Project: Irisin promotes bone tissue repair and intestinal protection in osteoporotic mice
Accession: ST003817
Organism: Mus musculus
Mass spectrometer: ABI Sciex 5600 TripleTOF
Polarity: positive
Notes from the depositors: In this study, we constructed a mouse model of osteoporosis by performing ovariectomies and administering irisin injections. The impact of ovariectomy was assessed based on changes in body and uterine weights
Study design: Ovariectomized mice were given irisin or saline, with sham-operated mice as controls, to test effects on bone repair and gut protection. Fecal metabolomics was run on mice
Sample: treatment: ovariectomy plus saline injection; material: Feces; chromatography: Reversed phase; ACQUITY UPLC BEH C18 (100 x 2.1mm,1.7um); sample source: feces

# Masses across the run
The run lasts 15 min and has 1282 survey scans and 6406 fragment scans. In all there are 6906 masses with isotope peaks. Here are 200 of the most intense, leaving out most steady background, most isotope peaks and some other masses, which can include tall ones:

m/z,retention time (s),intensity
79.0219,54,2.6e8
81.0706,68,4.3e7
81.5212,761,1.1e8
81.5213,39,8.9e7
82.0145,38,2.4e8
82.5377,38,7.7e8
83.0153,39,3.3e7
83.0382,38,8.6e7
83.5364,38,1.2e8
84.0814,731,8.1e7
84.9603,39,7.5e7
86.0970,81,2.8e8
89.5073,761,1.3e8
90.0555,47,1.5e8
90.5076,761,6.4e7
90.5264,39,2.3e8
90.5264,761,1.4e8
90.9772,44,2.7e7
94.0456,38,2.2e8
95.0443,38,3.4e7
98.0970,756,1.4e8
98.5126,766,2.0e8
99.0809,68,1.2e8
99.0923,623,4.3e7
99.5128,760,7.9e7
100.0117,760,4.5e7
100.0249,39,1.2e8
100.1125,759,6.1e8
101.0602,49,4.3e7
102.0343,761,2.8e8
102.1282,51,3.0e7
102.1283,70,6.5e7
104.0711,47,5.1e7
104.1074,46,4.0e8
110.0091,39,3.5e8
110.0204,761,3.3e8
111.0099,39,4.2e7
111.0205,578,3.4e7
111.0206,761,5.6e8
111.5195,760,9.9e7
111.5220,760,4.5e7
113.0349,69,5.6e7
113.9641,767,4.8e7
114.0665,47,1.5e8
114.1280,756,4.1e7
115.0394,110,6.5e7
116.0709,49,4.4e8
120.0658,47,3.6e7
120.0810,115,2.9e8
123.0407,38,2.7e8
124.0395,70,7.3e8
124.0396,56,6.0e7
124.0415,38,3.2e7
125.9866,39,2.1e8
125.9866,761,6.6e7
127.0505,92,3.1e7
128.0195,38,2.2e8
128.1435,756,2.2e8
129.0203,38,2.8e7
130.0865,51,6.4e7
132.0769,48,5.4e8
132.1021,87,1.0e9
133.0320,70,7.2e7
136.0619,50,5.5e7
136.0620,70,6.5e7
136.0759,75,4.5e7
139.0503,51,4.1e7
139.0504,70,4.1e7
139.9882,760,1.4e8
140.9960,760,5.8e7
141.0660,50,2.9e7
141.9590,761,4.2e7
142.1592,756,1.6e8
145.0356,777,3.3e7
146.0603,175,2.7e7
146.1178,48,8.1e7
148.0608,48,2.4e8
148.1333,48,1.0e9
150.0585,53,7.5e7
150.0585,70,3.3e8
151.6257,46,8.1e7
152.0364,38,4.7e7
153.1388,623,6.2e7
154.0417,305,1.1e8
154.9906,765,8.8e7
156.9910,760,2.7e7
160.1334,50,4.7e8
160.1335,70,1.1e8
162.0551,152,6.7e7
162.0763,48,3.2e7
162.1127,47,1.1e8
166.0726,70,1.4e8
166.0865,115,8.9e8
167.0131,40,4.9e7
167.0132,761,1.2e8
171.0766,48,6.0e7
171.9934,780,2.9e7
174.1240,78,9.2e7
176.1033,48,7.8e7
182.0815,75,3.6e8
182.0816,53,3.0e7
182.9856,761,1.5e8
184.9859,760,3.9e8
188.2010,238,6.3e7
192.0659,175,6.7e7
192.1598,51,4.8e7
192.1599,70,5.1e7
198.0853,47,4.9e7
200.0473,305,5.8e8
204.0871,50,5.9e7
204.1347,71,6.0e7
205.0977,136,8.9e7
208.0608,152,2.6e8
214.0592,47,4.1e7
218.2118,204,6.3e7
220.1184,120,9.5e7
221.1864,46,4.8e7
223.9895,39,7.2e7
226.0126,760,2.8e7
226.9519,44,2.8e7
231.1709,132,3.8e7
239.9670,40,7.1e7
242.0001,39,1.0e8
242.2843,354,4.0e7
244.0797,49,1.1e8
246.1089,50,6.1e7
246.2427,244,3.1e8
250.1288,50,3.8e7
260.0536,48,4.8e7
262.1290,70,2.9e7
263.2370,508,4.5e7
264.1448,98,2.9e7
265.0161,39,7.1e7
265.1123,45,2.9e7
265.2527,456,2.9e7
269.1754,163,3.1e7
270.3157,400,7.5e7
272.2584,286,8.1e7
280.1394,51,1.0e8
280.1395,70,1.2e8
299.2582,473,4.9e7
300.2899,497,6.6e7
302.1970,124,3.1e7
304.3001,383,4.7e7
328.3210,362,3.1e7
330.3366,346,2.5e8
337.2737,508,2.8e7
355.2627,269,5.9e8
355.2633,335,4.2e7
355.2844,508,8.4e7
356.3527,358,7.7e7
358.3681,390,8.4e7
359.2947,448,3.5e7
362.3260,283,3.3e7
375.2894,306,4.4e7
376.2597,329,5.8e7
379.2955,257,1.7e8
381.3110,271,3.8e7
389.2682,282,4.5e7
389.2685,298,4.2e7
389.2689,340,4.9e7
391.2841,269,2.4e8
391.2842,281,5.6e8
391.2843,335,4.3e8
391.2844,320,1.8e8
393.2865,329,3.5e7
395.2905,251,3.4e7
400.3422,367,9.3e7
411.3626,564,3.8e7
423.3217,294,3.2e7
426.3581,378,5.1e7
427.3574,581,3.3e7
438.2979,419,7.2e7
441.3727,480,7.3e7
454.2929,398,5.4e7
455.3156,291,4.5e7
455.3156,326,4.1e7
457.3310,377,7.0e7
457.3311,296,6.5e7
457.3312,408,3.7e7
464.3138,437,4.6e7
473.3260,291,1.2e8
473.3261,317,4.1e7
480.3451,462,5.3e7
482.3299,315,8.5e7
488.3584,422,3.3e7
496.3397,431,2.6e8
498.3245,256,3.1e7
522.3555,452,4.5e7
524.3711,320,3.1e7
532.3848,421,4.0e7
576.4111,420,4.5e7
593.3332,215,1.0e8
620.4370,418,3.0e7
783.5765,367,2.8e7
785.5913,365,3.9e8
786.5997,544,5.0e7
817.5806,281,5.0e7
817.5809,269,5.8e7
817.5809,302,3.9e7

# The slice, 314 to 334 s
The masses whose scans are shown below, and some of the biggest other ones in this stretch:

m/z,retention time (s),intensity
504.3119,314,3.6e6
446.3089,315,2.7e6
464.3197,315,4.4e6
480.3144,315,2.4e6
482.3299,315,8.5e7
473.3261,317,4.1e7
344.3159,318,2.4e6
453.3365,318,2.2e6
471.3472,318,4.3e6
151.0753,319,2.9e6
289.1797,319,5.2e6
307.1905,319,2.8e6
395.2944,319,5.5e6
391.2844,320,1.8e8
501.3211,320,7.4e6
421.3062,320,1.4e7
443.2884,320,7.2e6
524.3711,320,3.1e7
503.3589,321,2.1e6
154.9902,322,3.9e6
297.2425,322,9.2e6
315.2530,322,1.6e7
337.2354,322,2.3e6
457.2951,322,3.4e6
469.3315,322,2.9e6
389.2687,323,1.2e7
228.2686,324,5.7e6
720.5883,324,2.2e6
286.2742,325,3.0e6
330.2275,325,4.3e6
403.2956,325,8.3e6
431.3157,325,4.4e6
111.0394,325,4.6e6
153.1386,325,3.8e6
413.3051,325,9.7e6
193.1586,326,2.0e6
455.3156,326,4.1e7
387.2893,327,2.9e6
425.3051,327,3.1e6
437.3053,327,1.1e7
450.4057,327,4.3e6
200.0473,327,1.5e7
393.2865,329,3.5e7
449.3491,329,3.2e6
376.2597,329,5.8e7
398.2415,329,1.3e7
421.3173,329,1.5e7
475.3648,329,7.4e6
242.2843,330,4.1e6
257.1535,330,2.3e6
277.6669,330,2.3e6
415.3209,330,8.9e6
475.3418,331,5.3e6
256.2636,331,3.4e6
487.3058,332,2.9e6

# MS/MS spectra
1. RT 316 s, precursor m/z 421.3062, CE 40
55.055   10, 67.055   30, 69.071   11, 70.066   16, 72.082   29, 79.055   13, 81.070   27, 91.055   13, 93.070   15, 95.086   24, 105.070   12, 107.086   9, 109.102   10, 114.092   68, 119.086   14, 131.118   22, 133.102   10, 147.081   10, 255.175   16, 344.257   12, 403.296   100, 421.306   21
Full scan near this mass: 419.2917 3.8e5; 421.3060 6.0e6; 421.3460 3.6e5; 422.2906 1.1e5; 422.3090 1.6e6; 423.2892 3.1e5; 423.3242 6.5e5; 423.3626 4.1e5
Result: Ion C24H41N2O4+, likely [M+H]+ of C24H40N2O4; structure open. Estimated probability 0.80.

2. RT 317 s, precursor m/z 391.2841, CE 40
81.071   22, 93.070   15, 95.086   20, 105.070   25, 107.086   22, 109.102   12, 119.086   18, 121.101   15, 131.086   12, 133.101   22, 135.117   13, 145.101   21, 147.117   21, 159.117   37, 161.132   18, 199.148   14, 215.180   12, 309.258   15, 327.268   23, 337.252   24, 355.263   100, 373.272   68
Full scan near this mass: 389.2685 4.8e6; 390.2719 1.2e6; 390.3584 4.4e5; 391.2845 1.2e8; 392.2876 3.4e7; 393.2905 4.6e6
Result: Fragment formulas: 355.263 C24H35O2+, 159.117 C12H15+. Ion C24H39O4+, likely [M+H]+ of C24H38O4; structure open. Estimated probability 0.80. Class: Steroids and steroid derivatives.
Candidates for C24H38O4 [M+H]+, with the chance of each:
- CC(CCC(=O)O)C1CCC2C3CC(=O)C4CC(O)CCC4(C)C3CCC12C (0.09)
- 3beta,7beta-Dihydroxychol-5-en-24-oic Acid, CC(CCC(=O)O)C1CCC2C3C(O)C=C4CC(O)CCC4(C)C3CCC12C (0.05)
- not listed (0.86)

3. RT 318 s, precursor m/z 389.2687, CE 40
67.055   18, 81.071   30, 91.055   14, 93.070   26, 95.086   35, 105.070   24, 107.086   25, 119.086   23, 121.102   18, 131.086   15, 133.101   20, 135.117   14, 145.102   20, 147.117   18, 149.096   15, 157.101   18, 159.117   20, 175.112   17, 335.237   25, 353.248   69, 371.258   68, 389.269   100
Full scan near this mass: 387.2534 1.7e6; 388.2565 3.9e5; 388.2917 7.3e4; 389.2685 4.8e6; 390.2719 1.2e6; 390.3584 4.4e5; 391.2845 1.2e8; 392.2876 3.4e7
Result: Assigned product ions: 371.258 C24H35O3+, 353.248 C24H33O2+, 335.237 C24H31O+, 95.086 C7H11+, 93.070 C7H9+, 81.071 C6H9+. Ion formula C24H37O4+; adduct and structure open. Estimated probability 1.00. Class: Steroids and steroid derivatives.

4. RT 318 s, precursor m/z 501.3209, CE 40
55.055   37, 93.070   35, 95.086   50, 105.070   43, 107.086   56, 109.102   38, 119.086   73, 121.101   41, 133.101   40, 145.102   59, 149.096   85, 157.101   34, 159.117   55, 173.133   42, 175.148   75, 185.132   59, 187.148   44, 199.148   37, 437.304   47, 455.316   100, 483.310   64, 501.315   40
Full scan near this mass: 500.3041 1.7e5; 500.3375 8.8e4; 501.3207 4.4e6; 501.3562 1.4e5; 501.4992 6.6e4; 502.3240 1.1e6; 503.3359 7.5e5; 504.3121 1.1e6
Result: Peaks explained: 185.132 C14H17+, 175.148 C13H19+, 159.117 C12H15+, 145.102 C11H13+, 119.086 C9H11+, 107.086 C8H11+. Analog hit: 9-acetyl-17-hydroxy-10,14-dimethyl-20-oxahexacyclo[11.9.0.0<2,10>.0<4,9>.0<14, 19>.0<19,21>]docosane | CC(=O)C12CCCCC1CC1C3CC4OC45CC(O)CCC5(C)C3CCC12C | [M+H-H2O]+ | delta +132.0423 | +C5H8O4. Ion formula C30H45O6+. Treat the relationship as a lead only.

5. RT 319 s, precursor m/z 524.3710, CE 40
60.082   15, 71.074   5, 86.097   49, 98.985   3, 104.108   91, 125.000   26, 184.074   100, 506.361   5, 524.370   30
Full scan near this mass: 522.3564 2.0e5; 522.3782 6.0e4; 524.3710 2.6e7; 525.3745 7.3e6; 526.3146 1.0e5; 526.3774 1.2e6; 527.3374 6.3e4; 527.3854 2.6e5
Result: Assigned ions: 184.074 C5H15NO4P+, 104.108 C5H14NO+, 86.097 C5H12N+. Lipid: LPC 18:0 (C26H54NO7P, [M+H]+).

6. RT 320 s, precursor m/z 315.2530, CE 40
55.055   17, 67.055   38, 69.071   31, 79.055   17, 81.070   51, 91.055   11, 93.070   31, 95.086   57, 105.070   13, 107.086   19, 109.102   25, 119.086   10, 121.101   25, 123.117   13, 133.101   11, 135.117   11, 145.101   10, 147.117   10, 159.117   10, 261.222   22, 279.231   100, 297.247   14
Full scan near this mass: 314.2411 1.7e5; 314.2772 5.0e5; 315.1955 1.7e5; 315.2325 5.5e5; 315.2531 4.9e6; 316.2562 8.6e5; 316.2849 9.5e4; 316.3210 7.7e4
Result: Assigned ions: 95.086 C7H11+, 93.070 C7H9+, 81.070 C6H9+, 67.055 C5H7+. Ion formula C18H35O4+; adduct and structure open. Estimated probability 1.00. Class: Fatty Acyls.

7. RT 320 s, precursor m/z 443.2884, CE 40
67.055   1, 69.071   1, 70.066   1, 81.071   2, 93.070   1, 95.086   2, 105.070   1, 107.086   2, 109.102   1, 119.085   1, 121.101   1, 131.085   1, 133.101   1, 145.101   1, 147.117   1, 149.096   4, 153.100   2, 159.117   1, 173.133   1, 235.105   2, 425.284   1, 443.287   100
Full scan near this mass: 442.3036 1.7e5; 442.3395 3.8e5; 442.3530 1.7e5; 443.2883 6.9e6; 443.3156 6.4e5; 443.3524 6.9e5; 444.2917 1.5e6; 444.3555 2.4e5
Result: Appears at about the same time as scan 1, and the two masses fit one molecule, C24H40N2O4, as [M+H]+ there and [M+Na]+ here. So this ion is probably C24H40N2NaO4+.

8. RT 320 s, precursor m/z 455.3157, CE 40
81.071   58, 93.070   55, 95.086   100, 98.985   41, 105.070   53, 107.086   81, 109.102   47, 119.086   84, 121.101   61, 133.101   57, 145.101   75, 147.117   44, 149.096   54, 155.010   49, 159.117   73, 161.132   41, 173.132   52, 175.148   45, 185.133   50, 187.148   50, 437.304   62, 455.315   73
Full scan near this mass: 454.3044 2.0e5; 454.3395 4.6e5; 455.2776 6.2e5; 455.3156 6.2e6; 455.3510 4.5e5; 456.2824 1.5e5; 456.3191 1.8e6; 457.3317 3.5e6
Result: Level 3: related to the [M+H-H2O]+ ion of Asiatic Acid, CC1CCC2(C(=O)O)CCC3(C)C(=CCC4C5(C)CC(O)C(O)C(C)(CO)C5CCC43C)C2C1C, with -CH4 (-16.0313 Da). That gives C29H43O4+. The scaffold is a hypothesis.

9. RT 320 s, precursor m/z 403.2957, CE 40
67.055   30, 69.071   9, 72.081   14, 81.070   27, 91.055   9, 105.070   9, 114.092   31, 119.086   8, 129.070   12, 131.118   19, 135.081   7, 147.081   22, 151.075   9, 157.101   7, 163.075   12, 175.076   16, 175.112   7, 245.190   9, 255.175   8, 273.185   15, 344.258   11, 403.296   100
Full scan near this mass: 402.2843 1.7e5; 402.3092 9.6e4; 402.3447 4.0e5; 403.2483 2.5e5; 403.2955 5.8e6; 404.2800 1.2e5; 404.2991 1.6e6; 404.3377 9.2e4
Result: Ion formula probably C24H39N2O3+. Estimated probability 0.52.

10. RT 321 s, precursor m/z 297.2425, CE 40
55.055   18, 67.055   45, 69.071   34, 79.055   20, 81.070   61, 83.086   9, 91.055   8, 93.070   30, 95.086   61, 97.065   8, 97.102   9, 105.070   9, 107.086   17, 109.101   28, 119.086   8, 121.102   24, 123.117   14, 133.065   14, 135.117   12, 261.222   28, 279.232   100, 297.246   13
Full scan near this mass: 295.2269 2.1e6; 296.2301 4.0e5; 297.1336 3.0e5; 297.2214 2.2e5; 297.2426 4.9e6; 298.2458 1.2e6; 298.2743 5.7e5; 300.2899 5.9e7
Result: Appears at about the same time as scan 6, and the two masses fit one molecule, C18H34O4, as [M+H]+ there and [M+H-H2O]+ here. The ion is then C18H33O3+.

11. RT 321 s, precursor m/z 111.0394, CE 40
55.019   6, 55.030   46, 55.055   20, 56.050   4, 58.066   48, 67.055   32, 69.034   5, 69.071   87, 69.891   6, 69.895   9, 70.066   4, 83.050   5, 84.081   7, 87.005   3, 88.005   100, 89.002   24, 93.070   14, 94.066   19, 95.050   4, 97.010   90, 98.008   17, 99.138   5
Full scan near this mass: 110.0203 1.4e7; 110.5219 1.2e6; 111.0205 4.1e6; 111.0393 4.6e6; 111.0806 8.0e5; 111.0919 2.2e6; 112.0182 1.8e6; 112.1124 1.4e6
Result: Not annotated. The spectrum may be mixed.

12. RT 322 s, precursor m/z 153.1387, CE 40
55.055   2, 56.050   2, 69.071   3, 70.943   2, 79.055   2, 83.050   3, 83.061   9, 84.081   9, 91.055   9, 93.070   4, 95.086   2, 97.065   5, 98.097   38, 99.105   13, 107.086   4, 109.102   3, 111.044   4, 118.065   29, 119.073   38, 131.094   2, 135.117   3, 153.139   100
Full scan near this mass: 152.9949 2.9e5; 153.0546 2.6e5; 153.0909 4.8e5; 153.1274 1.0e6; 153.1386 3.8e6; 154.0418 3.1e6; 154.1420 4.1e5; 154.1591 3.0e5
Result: Ion formula C9H17N2+; adduct and structure open. A better scan would help confirm this.

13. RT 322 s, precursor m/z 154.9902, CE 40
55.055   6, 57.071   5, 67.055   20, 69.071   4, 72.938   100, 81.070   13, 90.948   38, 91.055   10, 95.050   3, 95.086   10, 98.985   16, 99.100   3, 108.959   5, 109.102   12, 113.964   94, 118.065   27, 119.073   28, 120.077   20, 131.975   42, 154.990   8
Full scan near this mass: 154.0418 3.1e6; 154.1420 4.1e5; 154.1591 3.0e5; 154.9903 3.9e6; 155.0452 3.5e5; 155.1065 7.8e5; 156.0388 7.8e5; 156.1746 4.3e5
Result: Probably not a sample metabolite as such: iron adduct ion, FeC4H7N2O+. Estimated probability 0.95.

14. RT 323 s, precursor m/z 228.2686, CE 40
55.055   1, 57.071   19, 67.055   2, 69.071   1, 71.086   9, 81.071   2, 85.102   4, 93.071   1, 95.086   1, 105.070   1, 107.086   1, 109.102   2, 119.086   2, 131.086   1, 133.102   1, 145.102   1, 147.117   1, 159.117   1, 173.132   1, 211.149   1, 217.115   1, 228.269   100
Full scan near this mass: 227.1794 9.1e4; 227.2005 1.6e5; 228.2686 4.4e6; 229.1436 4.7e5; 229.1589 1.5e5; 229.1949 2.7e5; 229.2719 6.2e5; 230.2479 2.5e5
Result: Assigned ions: 71.086 C5H11+, 57.071 C4H9+. Ion formula C15H34N+; adduct and structure open. Estimated probability 1.00.

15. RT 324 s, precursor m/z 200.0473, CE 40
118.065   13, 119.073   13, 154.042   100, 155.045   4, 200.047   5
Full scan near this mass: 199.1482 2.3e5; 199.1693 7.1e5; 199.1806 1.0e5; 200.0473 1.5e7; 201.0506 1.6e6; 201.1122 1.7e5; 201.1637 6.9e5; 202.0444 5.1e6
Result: Losses: CH2O2 (formic acid (or H2O + CO)) to 154.042. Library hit: Fenclonine; C9H10ClNO2; [M+H]+; NC(Cc1ccc(Cl)cc1)C(=O)O.

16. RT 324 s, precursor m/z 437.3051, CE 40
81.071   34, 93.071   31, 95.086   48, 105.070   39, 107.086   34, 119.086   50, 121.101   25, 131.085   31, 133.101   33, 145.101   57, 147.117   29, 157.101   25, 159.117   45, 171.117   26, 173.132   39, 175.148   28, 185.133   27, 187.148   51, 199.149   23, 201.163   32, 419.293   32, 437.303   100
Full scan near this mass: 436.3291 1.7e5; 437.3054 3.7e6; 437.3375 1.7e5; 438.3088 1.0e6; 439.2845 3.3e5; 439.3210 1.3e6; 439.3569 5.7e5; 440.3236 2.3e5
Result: Level 3: related to the [M+H-H2O]+ ion of enoxolone, CC1(C(=O)O)CCC2(C)CCC3(C)C(=CC(=O)C4C5(C)CCC(O)C(C)(C)C5CCC43C)C2C1, with -CH4 (-16.0313 Da). Ion formula C29H41O3+. The formula is firmer than the structure.

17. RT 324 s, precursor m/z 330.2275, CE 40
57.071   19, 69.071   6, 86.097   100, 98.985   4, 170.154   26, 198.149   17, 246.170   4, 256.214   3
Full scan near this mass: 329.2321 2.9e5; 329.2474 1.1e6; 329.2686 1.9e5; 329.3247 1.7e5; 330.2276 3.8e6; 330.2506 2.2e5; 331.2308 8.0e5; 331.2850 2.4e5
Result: Ion C17H32NO5+, likely [M+H]+ of C17H31NO5; structure open. Estimated probability 0.97. Class: Carboxylic acids and derivatives.

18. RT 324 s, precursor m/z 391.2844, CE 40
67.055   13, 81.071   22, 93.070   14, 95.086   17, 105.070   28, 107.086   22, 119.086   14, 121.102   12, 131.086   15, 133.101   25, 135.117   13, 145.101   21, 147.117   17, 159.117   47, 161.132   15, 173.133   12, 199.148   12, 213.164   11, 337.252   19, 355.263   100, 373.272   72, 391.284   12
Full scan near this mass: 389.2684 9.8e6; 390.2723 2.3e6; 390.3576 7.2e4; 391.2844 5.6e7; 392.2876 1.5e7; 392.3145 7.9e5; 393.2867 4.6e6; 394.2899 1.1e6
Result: Ion C24H39O4+, likely [M+H]+ of C24H38O4; structure open. Estimated probability 0.81. Class: Steroids and steroid derivatives.
Candidates for C24H38O4 [M+H]+, with the chance of each:
- CC(CCC(=O)O)C1CCC2C3CC(=O)C4CC(O)CCC4(C)C3CCC12C (0.09)
- 3beta,7beta-Dihydroxychol-5-en-24-oic Acid, CC(CCC(=O)O)C1CCC2C3C(O)C=C4CC(O)CCC4(C)C3CCC12C (0.05)
- not listed (0.86)

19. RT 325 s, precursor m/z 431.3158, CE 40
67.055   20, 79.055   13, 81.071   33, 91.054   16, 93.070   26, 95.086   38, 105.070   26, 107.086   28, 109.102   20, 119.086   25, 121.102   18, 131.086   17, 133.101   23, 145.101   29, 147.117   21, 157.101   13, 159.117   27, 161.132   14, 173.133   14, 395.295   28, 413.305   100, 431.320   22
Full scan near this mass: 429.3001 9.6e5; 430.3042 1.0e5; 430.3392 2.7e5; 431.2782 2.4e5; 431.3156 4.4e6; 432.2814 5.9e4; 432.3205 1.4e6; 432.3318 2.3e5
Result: Ion formula C27H43O4+; adduct and structure open. Estimated probability 1.00. Class: Steroids and steroid derivatives.

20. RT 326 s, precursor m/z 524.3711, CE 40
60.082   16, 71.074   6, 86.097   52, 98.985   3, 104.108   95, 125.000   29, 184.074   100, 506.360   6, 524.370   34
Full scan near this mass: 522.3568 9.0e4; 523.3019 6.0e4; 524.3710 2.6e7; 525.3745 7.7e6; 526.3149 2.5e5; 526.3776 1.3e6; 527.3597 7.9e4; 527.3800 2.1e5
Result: LPC 18:0, C26H54NO7P, [M+H]+; lysophosphatidylcholine by its class-specific fragments.

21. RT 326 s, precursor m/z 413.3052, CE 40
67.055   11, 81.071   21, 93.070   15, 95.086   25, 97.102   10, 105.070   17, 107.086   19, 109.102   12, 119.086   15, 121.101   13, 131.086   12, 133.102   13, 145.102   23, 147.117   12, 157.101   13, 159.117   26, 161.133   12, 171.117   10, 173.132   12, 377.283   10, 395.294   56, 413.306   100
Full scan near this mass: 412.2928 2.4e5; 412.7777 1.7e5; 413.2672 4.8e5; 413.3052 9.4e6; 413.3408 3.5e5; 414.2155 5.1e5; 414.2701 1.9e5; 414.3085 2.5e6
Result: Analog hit: 9-acetyl-17-hydroxy-10,14-dimethyl-20-oxahexacyclo[11.9.0.0<2,10>.0<4,9>.0<14, 19>.0<19,21>]docosane | CC(=O)C12CCCCC1CC1C3CC4OC45CC(O)CCC5(C)C3CCC12C | [M+H-H2O]+ | delta +44.0262 | +C2H4O. That gives C27H41O3+. Treat the relationship as a lead only.

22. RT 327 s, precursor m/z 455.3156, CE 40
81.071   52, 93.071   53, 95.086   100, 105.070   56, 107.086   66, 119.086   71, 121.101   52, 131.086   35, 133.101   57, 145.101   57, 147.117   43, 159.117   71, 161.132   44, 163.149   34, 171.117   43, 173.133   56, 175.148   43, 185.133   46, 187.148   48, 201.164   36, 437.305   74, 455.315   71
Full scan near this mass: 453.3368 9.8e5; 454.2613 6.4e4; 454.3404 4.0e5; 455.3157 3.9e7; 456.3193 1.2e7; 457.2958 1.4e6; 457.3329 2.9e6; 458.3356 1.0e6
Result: Ion formula C29H43O4+; adduct and structure open. Estimated probability 1.00.

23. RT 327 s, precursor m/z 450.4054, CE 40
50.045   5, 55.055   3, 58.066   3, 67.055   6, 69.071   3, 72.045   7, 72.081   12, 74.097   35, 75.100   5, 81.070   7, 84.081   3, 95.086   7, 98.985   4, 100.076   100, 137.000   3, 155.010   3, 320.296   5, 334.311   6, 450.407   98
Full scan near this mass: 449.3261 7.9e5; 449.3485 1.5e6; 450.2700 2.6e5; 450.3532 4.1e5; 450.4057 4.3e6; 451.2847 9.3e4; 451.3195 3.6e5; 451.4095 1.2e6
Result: Ion C27H52N3O2+, likely [M+H]+ of C27H51N3O2; structure open. Estimated probability 0.87.
Candidates for C27H51N3O2 [M+H]+, with the chance of each:
- CCCCCC=CCC=CCCCCCCCC(=O)NCCCCNCCCNC(C)=O (in silico) (0.17)
- not listed (0.83)

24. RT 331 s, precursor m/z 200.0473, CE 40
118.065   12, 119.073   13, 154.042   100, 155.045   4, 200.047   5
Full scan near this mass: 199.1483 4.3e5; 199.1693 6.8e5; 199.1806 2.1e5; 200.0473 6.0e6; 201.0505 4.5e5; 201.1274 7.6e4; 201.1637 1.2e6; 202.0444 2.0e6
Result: Fragment formulas: 154.042 C8H9ClN+, 118.065 C8H8N+. C9H10ClNO2, seen as [M+H]+. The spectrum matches Fenclonine, c1(Cl)ccc(CC(N)C(=O)O)cc1 (MSI level 2).

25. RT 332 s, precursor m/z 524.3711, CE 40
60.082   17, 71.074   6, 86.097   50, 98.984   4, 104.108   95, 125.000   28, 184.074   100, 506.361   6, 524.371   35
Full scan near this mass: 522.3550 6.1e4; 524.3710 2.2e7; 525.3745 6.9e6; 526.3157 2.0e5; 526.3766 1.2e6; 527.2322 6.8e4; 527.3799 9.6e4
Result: Peaks explained: 184.074 C5H15NO4P+, 104.108 C5H14NO+. Lipid: LPC 18:0 (C26H54NO7P, [M+H]+).

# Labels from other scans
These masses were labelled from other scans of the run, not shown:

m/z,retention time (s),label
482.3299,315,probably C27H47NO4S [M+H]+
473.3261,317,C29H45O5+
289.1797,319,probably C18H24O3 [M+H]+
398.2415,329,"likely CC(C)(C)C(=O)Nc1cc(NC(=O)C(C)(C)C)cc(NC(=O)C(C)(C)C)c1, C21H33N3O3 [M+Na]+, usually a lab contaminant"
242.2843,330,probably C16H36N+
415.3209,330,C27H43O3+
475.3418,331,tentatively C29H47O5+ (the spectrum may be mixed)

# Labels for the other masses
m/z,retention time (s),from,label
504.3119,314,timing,probably [M+Na]+ of the molecule that gives 482.3299 (C27H47NO4S)
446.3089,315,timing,probably [M+H-2H2O]+ of the molecule that gives 482.3299 (C27H47NO4S)
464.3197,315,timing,probably [M+H-H2O]+ of the molecule that gives 482.3299 (C27H47NO4S)
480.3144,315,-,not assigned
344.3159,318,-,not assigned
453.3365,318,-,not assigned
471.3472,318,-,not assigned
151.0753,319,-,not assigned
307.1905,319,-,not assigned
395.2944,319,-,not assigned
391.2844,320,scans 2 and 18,probably C24H38O4 [M+H]+
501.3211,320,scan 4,C30H45O6+
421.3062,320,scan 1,probably C24H40N2O4 [M+H]+
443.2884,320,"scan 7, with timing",probably [M+Na]+ of the molecule that gives 421.3062 (C24H40N2O4)
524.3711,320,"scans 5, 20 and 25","LPC 18:0, C26H54NO7P [M+H]+"
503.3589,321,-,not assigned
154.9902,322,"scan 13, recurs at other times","probably an iron adduct ion (perhaps background, or a peak's tail)"
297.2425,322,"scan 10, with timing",probably [M+H-H2O]+ of the molecule that gives 315.2530 (C18H34O4)
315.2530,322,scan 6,"C18H35O4+, which with 337.2354 and 297.2425 fits [M+H]+ of C18H34O4"
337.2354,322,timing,probably [M+Na]+ of the molecule that gives 315.2530 (C18H34O4)
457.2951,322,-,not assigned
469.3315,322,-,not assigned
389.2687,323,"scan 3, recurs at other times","C24H37O4+ (perhaps background, or a peak's tail)"
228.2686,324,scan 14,C15H34N+
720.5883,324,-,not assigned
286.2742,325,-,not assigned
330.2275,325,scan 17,probably C17H31NO5 [M+H]+
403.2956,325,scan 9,tentatively C24H39N2O3+
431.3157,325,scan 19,C27H43O4+
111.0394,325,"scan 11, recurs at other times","not assigned (perhaps background, or a peak's tail)"
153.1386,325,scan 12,probably C9H17N2+
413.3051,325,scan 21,C27H41O3+
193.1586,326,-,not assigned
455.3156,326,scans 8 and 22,C29H43O4+
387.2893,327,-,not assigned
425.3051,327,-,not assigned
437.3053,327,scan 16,C29H41O3+
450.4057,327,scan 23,probably C27H51N3O2 [M+H]+
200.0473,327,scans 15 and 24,"putatively Fenclonine, C9H10ClNO2 [M+H]+, often an added standard"
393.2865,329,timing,"probably [M+NH4]+ of the molecule that gives 398.2415 (C21H33N3O3), usually a lab contaminant"
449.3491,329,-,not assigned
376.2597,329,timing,"probably [M+H]+ of the molecule that gives 398.2415 (C21H33N3O3), usually a lab contaminant"
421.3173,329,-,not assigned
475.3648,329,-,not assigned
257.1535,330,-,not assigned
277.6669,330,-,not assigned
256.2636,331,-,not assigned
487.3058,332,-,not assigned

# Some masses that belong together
- At 315 s, 4 masses probably come from one molecule, C27H47NO4S: 482.3299 [M+H]+, 504.3119 [M+Na]+, 464.3197 [M+H-H2O]+ and 446.3089 [M+H-2H2O]+.
- At 320 s, 2 masses probably come from one molecule, C24H40N2O4: 421.3062 [M+H]+ and 443.2884 [M+Na]+.
- At 322 s, 3 masses probably come from one molecule, C18H34O4: 315.2530 [M+H]+, 337.2354 [M+Na]+ and 297.2425 [M+H-H2O]+.
- At 329 s, 3 masses probably come from one molecule, likely CC(C)(C)C(=O)Nc1cc(NC(=O)C(C)(C)C)cc(NC(=O)C(C)(C)C)c1 (C21H33N3O3), usually a lab contaminant: 398.2415 [M+Na]+, 376.2597 [M+H]+ and 393.2865 [M+NH4]+.